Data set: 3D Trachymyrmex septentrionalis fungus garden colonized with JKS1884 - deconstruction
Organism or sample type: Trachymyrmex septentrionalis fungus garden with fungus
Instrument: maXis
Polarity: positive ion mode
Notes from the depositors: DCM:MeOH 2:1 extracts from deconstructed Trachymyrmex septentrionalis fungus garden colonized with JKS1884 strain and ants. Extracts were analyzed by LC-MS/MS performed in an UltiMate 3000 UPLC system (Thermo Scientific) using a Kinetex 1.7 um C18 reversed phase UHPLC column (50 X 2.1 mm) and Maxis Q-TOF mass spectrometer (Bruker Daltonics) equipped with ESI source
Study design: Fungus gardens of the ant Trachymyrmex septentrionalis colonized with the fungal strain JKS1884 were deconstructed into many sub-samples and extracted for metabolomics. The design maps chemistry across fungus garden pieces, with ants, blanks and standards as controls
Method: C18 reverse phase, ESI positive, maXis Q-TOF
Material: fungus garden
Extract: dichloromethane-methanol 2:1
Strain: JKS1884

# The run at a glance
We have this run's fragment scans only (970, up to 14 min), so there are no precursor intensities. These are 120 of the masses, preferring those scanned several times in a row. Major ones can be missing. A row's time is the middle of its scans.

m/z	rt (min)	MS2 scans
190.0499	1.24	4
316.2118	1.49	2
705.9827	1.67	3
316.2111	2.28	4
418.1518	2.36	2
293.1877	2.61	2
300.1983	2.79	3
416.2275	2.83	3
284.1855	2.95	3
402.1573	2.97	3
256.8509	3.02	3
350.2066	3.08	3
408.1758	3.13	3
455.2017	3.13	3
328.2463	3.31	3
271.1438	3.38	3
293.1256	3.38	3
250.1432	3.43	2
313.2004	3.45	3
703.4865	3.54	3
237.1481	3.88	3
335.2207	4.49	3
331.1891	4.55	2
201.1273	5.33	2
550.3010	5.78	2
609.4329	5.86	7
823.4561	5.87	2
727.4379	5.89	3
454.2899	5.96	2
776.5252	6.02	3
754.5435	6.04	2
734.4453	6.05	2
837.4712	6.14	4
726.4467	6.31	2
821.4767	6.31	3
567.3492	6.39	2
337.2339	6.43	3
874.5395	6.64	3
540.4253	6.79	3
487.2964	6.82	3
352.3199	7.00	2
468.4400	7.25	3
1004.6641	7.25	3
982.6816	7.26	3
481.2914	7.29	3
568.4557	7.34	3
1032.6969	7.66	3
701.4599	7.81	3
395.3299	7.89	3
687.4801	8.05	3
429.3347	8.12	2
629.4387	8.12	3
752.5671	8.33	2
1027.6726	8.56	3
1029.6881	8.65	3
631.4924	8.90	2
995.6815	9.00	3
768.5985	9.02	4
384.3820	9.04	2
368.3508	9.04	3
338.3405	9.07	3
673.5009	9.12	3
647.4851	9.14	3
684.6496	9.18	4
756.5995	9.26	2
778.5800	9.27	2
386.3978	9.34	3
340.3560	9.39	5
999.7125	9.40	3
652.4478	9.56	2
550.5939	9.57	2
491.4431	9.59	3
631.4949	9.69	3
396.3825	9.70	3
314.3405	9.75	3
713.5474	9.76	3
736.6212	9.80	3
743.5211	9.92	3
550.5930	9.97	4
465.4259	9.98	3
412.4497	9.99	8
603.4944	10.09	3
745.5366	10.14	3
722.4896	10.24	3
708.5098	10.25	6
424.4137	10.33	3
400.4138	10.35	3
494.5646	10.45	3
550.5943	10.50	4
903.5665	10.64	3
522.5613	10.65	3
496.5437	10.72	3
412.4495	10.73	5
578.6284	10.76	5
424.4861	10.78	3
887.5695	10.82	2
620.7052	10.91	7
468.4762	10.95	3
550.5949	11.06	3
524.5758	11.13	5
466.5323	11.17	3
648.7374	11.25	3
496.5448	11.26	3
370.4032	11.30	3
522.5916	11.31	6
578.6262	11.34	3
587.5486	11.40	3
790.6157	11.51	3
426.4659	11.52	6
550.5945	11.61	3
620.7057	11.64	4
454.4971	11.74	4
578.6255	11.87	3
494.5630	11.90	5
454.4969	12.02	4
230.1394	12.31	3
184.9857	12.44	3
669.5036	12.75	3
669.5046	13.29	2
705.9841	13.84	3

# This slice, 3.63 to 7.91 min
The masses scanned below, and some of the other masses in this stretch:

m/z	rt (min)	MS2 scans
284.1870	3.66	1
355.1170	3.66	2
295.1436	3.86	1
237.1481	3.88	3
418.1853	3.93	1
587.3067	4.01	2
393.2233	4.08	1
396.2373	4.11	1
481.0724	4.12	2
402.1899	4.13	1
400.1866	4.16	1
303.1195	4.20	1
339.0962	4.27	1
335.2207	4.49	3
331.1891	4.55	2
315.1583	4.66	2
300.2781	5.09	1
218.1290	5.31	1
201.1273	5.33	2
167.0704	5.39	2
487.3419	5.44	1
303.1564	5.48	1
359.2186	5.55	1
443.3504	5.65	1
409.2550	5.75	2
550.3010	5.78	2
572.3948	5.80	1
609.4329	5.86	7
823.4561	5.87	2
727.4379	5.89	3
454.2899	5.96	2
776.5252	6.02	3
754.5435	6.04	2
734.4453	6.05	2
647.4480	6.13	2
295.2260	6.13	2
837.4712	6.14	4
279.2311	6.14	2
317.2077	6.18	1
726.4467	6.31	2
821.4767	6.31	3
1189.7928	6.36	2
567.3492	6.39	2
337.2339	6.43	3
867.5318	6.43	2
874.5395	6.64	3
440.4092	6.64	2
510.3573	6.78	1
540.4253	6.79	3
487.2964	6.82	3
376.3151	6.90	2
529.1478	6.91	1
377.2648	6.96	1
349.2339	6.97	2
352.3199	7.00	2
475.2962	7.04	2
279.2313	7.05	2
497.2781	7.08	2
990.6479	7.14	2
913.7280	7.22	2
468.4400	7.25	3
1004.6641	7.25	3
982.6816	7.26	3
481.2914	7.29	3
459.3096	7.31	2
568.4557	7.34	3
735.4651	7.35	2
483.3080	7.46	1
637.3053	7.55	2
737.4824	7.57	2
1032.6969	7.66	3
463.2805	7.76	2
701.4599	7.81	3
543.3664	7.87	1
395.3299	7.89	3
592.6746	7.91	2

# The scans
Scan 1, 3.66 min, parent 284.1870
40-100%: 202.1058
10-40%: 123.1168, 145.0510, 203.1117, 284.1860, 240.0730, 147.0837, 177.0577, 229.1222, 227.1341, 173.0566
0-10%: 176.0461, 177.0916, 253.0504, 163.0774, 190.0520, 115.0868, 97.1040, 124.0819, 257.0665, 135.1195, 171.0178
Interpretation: Fragments with one fitting formula: 123.1168 C9H15+. No confident formula. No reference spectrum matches.

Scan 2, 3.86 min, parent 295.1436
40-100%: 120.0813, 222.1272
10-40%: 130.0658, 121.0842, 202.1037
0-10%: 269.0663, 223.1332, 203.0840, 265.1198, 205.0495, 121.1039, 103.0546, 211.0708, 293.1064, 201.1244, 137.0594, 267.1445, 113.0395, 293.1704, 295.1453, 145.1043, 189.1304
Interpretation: C18H19N2O2+; most likely C18H18N2O2 as [M+H]+. No structure assigned.
Peak formulas, by exact mass: 295.1453: precursor; 222.1272: C16H16N+ loss of C2H3NO2; 137.0594: C8H9O2+ loss of C10H10N2; 130.0658: C9H8N+ loss of C9H11NO2; 120.0813: C8H10N+ loss of C10H9NO2; 113.0395: C9H5+ loss of C9H14N2O2; 103.0546: C8H7+ loss of C10H12N2O2

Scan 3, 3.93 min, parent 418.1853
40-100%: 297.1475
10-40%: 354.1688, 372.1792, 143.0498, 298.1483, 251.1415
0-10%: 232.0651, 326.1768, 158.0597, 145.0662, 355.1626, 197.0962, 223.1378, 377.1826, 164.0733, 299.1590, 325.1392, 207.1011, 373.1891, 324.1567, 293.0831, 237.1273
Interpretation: C22H28NO7+; most likely C22H27NO7 as [M+H]+. No structure assigned.
Peak formulas, by exact mass: 372.1792: C21H26NO5+ loss of CH2O2; 326.1768: C20H24NO3+ loss of C2H4O4; 297.1475: C19H21O3+ loss of C3H7NO4; 197.0962: C14H13O+; 158.0597: C10H8NO+; 143.0498: C10H7O+

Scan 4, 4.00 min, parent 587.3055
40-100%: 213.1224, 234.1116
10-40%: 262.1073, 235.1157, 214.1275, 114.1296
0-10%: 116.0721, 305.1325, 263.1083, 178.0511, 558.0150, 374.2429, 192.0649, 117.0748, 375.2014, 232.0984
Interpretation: Best ion formula, uncertain: C30H43N4O8+. This ion alone may not settle the call.

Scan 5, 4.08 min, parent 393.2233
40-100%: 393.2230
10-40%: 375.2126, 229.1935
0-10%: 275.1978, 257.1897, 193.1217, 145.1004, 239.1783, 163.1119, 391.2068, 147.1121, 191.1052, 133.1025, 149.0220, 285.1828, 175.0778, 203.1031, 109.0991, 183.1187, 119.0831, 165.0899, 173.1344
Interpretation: Best ion formula, uncertain: C20H34NaO6+.

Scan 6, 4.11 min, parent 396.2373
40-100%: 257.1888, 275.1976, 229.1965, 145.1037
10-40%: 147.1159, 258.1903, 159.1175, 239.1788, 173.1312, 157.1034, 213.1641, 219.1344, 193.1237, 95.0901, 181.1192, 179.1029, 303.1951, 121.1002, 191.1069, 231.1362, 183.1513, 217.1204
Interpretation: Best ion formula, uncertain: C21H34NO6+. This scan alone may not settle the call.

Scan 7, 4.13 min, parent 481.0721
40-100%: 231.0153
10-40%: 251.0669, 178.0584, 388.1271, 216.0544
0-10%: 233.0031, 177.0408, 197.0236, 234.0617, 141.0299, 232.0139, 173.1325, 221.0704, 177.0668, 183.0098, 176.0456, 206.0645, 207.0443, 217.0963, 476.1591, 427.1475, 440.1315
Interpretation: C20H21N2O8S2+; most likely C20H20N2O8S2 as [M+H]+. No structure assigned.
Peak formulas, by exact mass: 388.1271: C19H20N2O7+•; 232.0139: C4H10NO8S+; 221.0704: C14H9N2O+; 206.0645: C11H12NOS+; 177.0668: C9H9N2O2+; 177.0408: C7H13OS2+; 173.1325: C13H17+; 141.0299: C5H5N2O3+
Structure candidates for C20H20N2O8S2 [M+H]+, most likely first: Gliovirin, COc1ccc(C2SSC34CC56OC5C=CC(O)C6ON3C(=O)C2NC4=O)c(O)c1OC (0.17); COc1ccc(C2SC3NC(=O)C4(CC56OC5C=CC(O)C6ON4C3=O)S2)c(O)c1OC (0.06); something else (0.77)

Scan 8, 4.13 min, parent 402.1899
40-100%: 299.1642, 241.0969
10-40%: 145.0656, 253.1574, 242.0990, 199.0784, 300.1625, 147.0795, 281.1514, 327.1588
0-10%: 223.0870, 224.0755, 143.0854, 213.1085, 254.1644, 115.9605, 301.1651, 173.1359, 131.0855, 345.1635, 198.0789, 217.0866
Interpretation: Best ion formula, uncertain: C22H28NO6+. The call may need more than this one scan.

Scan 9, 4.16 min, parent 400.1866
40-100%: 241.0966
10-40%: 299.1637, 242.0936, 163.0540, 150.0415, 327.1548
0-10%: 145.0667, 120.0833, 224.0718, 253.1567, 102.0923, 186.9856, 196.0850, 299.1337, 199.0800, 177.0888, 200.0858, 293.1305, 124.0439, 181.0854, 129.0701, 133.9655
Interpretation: C21H26N3O5+; most likely C21H25N3O5 as [M+H]+. No structure assigned.
Peak formulas, by exact mass: 299.1637: C19H23O3+ loss of C2H3N3O2; 293.1305: C18H17N2O2+ loss of C3H9NO3; 242.0936: C13H12N3O2+ loss of C8H14O3; 241.0966: C14H13N2O2+ loss of C7H13NO3; 224.0718: C14H10NO2+ loss of C7H16N2O3; 181.0854: C10H13O3+; 163.0540: C13H7+; 129.0701: C10H9+; 102.0923: C5H12NO+

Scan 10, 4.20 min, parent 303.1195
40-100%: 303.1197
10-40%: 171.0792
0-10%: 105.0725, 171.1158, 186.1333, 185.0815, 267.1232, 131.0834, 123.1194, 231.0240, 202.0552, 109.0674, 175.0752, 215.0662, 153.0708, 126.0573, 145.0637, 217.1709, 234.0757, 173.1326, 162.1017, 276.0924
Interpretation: Best ion formula, uncertain: C15H20NaO5+.

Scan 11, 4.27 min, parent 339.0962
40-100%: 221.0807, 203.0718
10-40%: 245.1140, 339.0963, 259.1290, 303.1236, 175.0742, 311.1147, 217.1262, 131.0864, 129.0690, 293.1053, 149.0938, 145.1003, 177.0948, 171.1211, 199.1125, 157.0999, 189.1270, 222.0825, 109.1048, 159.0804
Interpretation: [M+Na]+ of C15H21ClO5; probably Heptelidic acid chlorohydrin, CC(C)C1CCC(O)(CCl)C2C(=O)OCC(C(=O)O)=CC12 or a near isomer. This scan alone may not settle the call.
Peak formulas, by exact mass: 339.0963: precursor; 245.1140: C13H18NaO3+ loss of C2H3ClO2; 221.0807: C12H13O4+; 203.0718: C12H11O3+; 199.1125: C14H15O+; 189.1270: C13H17O+ loss of C2H4ClNaO4; 175.0742: C9H12NaO2+ loss of C6H9ClO3; 159.0804: C11H11O+; 149.0938: C8H14NaO+ loss of C7H7ClO4; 131.0864: C10H11+
Structure candidates for C15H21ClO5 [M+Na]+, most likely first: Heptelidic acid chlorohydrin, CC(C)C1CCC(O)(CCl)C2C(=O)OCC(C(=O)O)=CC12 (0.41); something else (0.59)

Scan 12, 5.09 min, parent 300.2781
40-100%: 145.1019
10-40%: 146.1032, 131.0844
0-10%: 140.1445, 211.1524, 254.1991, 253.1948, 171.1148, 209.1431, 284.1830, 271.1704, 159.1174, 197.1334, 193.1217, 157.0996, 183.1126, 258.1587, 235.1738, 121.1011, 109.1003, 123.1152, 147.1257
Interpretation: No confident formula. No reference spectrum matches.

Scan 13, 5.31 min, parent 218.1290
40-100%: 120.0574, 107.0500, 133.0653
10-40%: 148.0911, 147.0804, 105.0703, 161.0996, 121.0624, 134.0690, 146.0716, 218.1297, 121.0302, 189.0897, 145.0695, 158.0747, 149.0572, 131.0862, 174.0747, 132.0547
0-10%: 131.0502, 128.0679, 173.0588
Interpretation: Fragments with one fitting formula: 131.0862 C10H11+, 107.0500 C7H7O+, 105.0703 C8H9+. Tentative formulas, best first: C12H16N3O+, score 0.27. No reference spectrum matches.

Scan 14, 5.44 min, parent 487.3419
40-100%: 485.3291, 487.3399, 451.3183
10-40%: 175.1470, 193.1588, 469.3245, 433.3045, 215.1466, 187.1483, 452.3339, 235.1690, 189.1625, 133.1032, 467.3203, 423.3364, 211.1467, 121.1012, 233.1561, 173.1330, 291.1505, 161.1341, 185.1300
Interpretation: Composition C30H47O5+; not identified further.

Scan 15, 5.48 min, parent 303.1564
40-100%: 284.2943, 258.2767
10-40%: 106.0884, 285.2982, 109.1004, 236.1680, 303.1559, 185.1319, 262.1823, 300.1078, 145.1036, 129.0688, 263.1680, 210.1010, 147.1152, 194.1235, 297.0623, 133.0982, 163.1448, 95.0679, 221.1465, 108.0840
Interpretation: Best ion formula, uncertain: C16H24NaO4+.

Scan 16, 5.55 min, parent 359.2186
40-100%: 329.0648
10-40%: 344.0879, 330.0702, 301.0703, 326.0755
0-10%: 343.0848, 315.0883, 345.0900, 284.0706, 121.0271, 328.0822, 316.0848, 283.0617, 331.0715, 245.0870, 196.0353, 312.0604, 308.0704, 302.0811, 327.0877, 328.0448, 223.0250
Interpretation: Composition C20H32NaO4+; not identified further. This ion alone may not settle the call. Much of the strong signal is not assigned to this ion.

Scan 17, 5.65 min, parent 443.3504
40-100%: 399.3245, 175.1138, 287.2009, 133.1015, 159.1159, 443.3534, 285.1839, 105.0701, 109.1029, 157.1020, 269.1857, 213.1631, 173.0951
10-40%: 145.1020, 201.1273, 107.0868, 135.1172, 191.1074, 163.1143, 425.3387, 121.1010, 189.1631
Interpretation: Composition C29H47O3+; not identified further.

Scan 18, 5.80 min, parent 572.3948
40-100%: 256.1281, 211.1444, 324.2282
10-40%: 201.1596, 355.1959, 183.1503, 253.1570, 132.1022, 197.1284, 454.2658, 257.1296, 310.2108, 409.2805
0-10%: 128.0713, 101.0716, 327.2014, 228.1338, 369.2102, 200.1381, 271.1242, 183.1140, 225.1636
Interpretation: Fragments with one fitting formula: 128.0713 C6H10NO2+, 101.0716 C4H9N2O+. No confident formula. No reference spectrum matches.

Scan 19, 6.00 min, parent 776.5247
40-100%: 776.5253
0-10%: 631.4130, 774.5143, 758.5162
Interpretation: [M+Na]+ of C38H71N7O8; a weak lead is Hypocrin NPDG C, CCCCCCCC(=O)NC(C)(C)C(=O)NCC(=O)NC(CC(C)C)C(=O)NC(C)(C)C(=O)NCC(=O)NC(C(=O)NC(CO)CC(C)C)C(C)CC or something close to it. Likely class: Polypeptides. This ion alone may not settle the call.
Peak formulas, by exact mass: 776.5253: precursor; 758.5162: C38H69N7NaO7+ loss of H2O

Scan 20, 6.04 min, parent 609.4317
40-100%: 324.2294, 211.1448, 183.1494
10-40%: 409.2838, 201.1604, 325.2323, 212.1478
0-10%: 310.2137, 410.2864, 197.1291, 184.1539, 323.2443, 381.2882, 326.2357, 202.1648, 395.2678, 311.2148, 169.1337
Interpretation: C31H57N6O6+; most likely C31H56N6O6 as [M+H]+. No structure assigned.
Peak formulas, by exact mass: 324.2294: C17H30N3O3+; 310.2137: C16H28N3O3+; 211.1448: C11H19N2O2+; 201.1604: C10H21N2O2+; 197.1291: C10H17N2O2+; 183.1494: C10H19N2O+
Structure candidates for C31H56N6O6 [M+H]+, most likely first: CCC(C)C(NC(=O)C1CCCN1)C(=O)NC(CC(C)C)C(=O)NC(C)(C)C(=O)N1CCCC1C(=O)NC(CO)C(C)C (0.13); something else (0.87)

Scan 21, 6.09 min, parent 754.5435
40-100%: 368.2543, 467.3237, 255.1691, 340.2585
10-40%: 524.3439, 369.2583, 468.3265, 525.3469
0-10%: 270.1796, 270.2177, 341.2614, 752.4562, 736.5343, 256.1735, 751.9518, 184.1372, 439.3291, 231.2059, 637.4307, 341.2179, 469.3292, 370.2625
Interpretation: Comes out with scan 19, and the two masses fit one molecule, C38H71N7O8, as [M+Na]+ there and [M+H]+ here. [M+H]+ of C38H71N7O8; a weak lead is Hypocrin NPDG C, CCCCCCCC(=O)NC(C)(C)C(=O)NCC(=O)NC(CC(C)C)C(=O)NC(C)(C)C(=O)NCC(=O)NC(C(=O)NC(CO)CC(C)C)C(C)CC or something close to it.
Peak formulas, by exact mass: 736.5343: C38H70N7O7+ loss of H2O; 467.3237: C24H43N4O5+; 368.2543: C19H34N3O4+; 270.2177: C14H28N3O2+; 255.1691: C11H21N5O2+•

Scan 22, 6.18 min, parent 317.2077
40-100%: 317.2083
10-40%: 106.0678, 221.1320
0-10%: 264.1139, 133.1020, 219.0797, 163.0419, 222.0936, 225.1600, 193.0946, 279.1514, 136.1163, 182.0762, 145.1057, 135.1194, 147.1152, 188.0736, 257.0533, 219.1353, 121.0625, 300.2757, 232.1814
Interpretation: Best ion formula, uncertain: C18H30NaO3+. This scan alone may not settle the call.

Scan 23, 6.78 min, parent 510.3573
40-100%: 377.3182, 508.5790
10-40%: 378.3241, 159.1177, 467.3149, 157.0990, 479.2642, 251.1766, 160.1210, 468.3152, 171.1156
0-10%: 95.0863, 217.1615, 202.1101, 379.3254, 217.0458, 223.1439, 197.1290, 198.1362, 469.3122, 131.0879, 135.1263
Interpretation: Best ion formula, uncertain: C32H48NO4+. This scan alone may not settle the call.

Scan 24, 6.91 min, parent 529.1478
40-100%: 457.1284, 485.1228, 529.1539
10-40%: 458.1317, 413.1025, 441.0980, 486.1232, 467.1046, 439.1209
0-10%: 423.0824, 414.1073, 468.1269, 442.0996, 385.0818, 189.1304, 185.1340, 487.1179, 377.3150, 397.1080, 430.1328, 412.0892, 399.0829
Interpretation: C30H25O9+; most likely C30H24O9 as [M+H]+. No structure assigned. This scan alone may not settle the call.
Peak formulas, by exact mass: 529.1539: precursor; 485.1228: C28H21O8+ loss of C2H4O; 457.1284: C27H21O7+ loss of C3H4O2; 441.0980: C26H17O7+ loss of C4H8O2; 439.1209: C27H19O6+ loss of C3H6O3; 413.1025: C25H17O6+ loss of C5H8O3; 397.1080: C25H17O5+ loss of C5H8O4
Structure candidates, most likely first: Chrysoaphin-sl-1, CC1OC(C)C2OC3=CC(=O)c4c(O)c5c6c7c8c9c(c(O)c1c2c9c3c47)C(=O)CC8(O)OC6C(C)OC5C as [M+H]+ (0.19); xanthoaphin, CC1OC(C)C2OC3(O)CC(=O)c4c(O)c5c6c7c8c9c(c(O)c1c2c9c3c47)C(=O)CC8(O)OC6C(C)OC5C as [M+H-H2O]+ (0.09); something else (0.72)

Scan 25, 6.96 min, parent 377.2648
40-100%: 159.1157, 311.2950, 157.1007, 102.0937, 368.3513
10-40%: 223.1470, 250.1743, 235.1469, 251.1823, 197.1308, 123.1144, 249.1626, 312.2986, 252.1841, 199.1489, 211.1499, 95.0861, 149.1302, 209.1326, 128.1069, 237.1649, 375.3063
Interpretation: Composition C21H38NaO4+; not identified further. This ion alone may not settle the call. Much of the strong signal is not assigned to this ion.

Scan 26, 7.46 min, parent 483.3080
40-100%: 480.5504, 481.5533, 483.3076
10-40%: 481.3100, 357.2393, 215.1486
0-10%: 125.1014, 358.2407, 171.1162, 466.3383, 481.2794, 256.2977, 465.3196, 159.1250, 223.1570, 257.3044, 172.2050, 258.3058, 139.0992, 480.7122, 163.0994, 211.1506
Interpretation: Best ion formula, uncertain: C28H44NaO5+. This scan alone may not settle the call. Much of the strong signal is not assigned to this ion.

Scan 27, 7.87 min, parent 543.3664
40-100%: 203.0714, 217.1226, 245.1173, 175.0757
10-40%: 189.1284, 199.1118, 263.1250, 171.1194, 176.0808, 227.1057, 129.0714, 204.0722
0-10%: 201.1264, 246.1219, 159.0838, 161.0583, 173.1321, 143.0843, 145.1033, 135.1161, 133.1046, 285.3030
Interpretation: Best ion formula, uncertain: C33H51O6+.
Peak formulas, by exact mass: 245.1173: C15H17O3+; 217.1226: C14H17O2+; 203.0714: C12H11O3+; 199.1118: C14H15O+; 189.1284: C13H17O+; 175.0757: C11H11O2+; 173.1321: C13H17+

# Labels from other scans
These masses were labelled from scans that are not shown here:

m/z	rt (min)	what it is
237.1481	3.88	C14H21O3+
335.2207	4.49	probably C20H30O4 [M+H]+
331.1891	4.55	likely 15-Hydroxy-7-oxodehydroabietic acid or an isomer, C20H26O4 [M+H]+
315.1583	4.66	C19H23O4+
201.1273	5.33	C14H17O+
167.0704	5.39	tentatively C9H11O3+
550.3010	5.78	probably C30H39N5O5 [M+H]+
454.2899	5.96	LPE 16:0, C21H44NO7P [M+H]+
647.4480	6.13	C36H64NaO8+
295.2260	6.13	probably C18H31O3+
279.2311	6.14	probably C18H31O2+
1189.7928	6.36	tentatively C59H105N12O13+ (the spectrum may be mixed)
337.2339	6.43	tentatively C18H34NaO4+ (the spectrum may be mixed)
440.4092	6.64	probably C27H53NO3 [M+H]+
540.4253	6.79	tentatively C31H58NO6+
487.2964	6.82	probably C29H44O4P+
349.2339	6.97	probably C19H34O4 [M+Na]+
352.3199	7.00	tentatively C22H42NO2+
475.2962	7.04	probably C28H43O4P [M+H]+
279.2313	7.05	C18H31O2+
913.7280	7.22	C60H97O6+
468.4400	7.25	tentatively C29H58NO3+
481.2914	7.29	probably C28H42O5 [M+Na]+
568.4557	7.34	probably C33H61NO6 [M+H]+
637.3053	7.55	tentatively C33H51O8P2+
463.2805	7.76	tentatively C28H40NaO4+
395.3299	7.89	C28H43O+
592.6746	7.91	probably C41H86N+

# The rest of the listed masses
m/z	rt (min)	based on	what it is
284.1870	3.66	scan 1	no label
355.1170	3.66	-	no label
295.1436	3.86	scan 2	probably C18H18N2O2 [M+H]+
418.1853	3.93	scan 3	probably C22H27NO7 [M+H]+
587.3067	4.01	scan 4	tentatively C30H43N4O8+
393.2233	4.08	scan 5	tentatively C20H34NaO6+
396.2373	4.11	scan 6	tentatively C21H34NO6+
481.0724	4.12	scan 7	probably C20H20N2O8S2 [M+H]+
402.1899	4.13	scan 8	tentatively C22H28NO6+
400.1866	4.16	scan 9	probably C21H25N3O5 [M+H]+
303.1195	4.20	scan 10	tentatively C15H20NaO5+
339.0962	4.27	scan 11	likely Heptelidic acid chlorohydrin or an isomer, C15H21ClO5 [M+Na]+
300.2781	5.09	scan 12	no label
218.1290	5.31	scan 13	no label
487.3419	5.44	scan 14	probably C30H47O5+
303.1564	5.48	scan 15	tentatively C16H24NaO4+
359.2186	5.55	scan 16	probably C20H32NaO4+ (the spectrum may be mixed)
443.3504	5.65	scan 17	probably C29H47O3+
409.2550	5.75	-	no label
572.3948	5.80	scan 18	no label
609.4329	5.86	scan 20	probably C31H56N6O6 [M+H]+
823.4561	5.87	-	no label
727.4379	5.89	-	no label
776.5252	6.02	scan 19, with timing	probably [M+Na]+ of the molecule that gives 754.5435 (tentatively Hypocrin NPDG C or an isomer)
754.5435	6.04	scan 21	tentatively Hypocrin NPDG C or an isomer, C38H71N7O8 [M+H]+
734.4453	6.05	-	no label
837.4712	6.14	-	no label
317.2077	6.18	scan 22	tentatively C18H30NaO3+
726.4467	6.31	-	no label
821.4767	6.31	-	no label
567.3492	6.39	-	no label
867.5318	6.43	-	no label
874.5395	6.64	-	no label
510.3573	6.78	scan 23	tentatively C32H48NO4+
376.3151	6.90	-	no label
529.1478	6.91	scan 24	probably C30H24O9 [M+H]+
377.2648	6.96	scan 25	probably C21H38NaO4+ (the spectrum may be mixed)
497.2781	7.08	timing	probably [M+Na]+ of the molecule that gives 475.2962 (C28H43O4P)
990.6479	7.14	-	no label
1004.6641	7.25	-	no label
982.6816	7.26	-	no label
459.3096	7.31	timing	probably [M+H]+ of the molecule that gives 481.2914 (C28H42O5)
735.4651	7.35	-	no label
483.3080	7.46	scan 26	tentatively C28H44NaO5+ (the spectrum may be mixed)
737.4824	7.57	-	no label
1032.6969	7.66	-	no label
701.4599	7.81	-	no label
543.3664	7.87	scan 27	tentatively C33H51O6+

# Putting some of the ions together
- At 6.04 min, 2 masses probably come from one molecule, tentatively Hypocrin NPDG C or an isomer (C38H71N7O8): 754.5435 [M+H]+ and 776.5252 [M+Na]+.
- At 7.04 min, 2 masses probably come from one molecule, C28H43O4P: 475.2962 [M+H]+ and 497.2781 [M+Na]+.
- At 7.29 min, 2 masses probably come from one molecule, C28H42O5: 481.2914 [M+Na]+ and 459.3096 [M+H]+.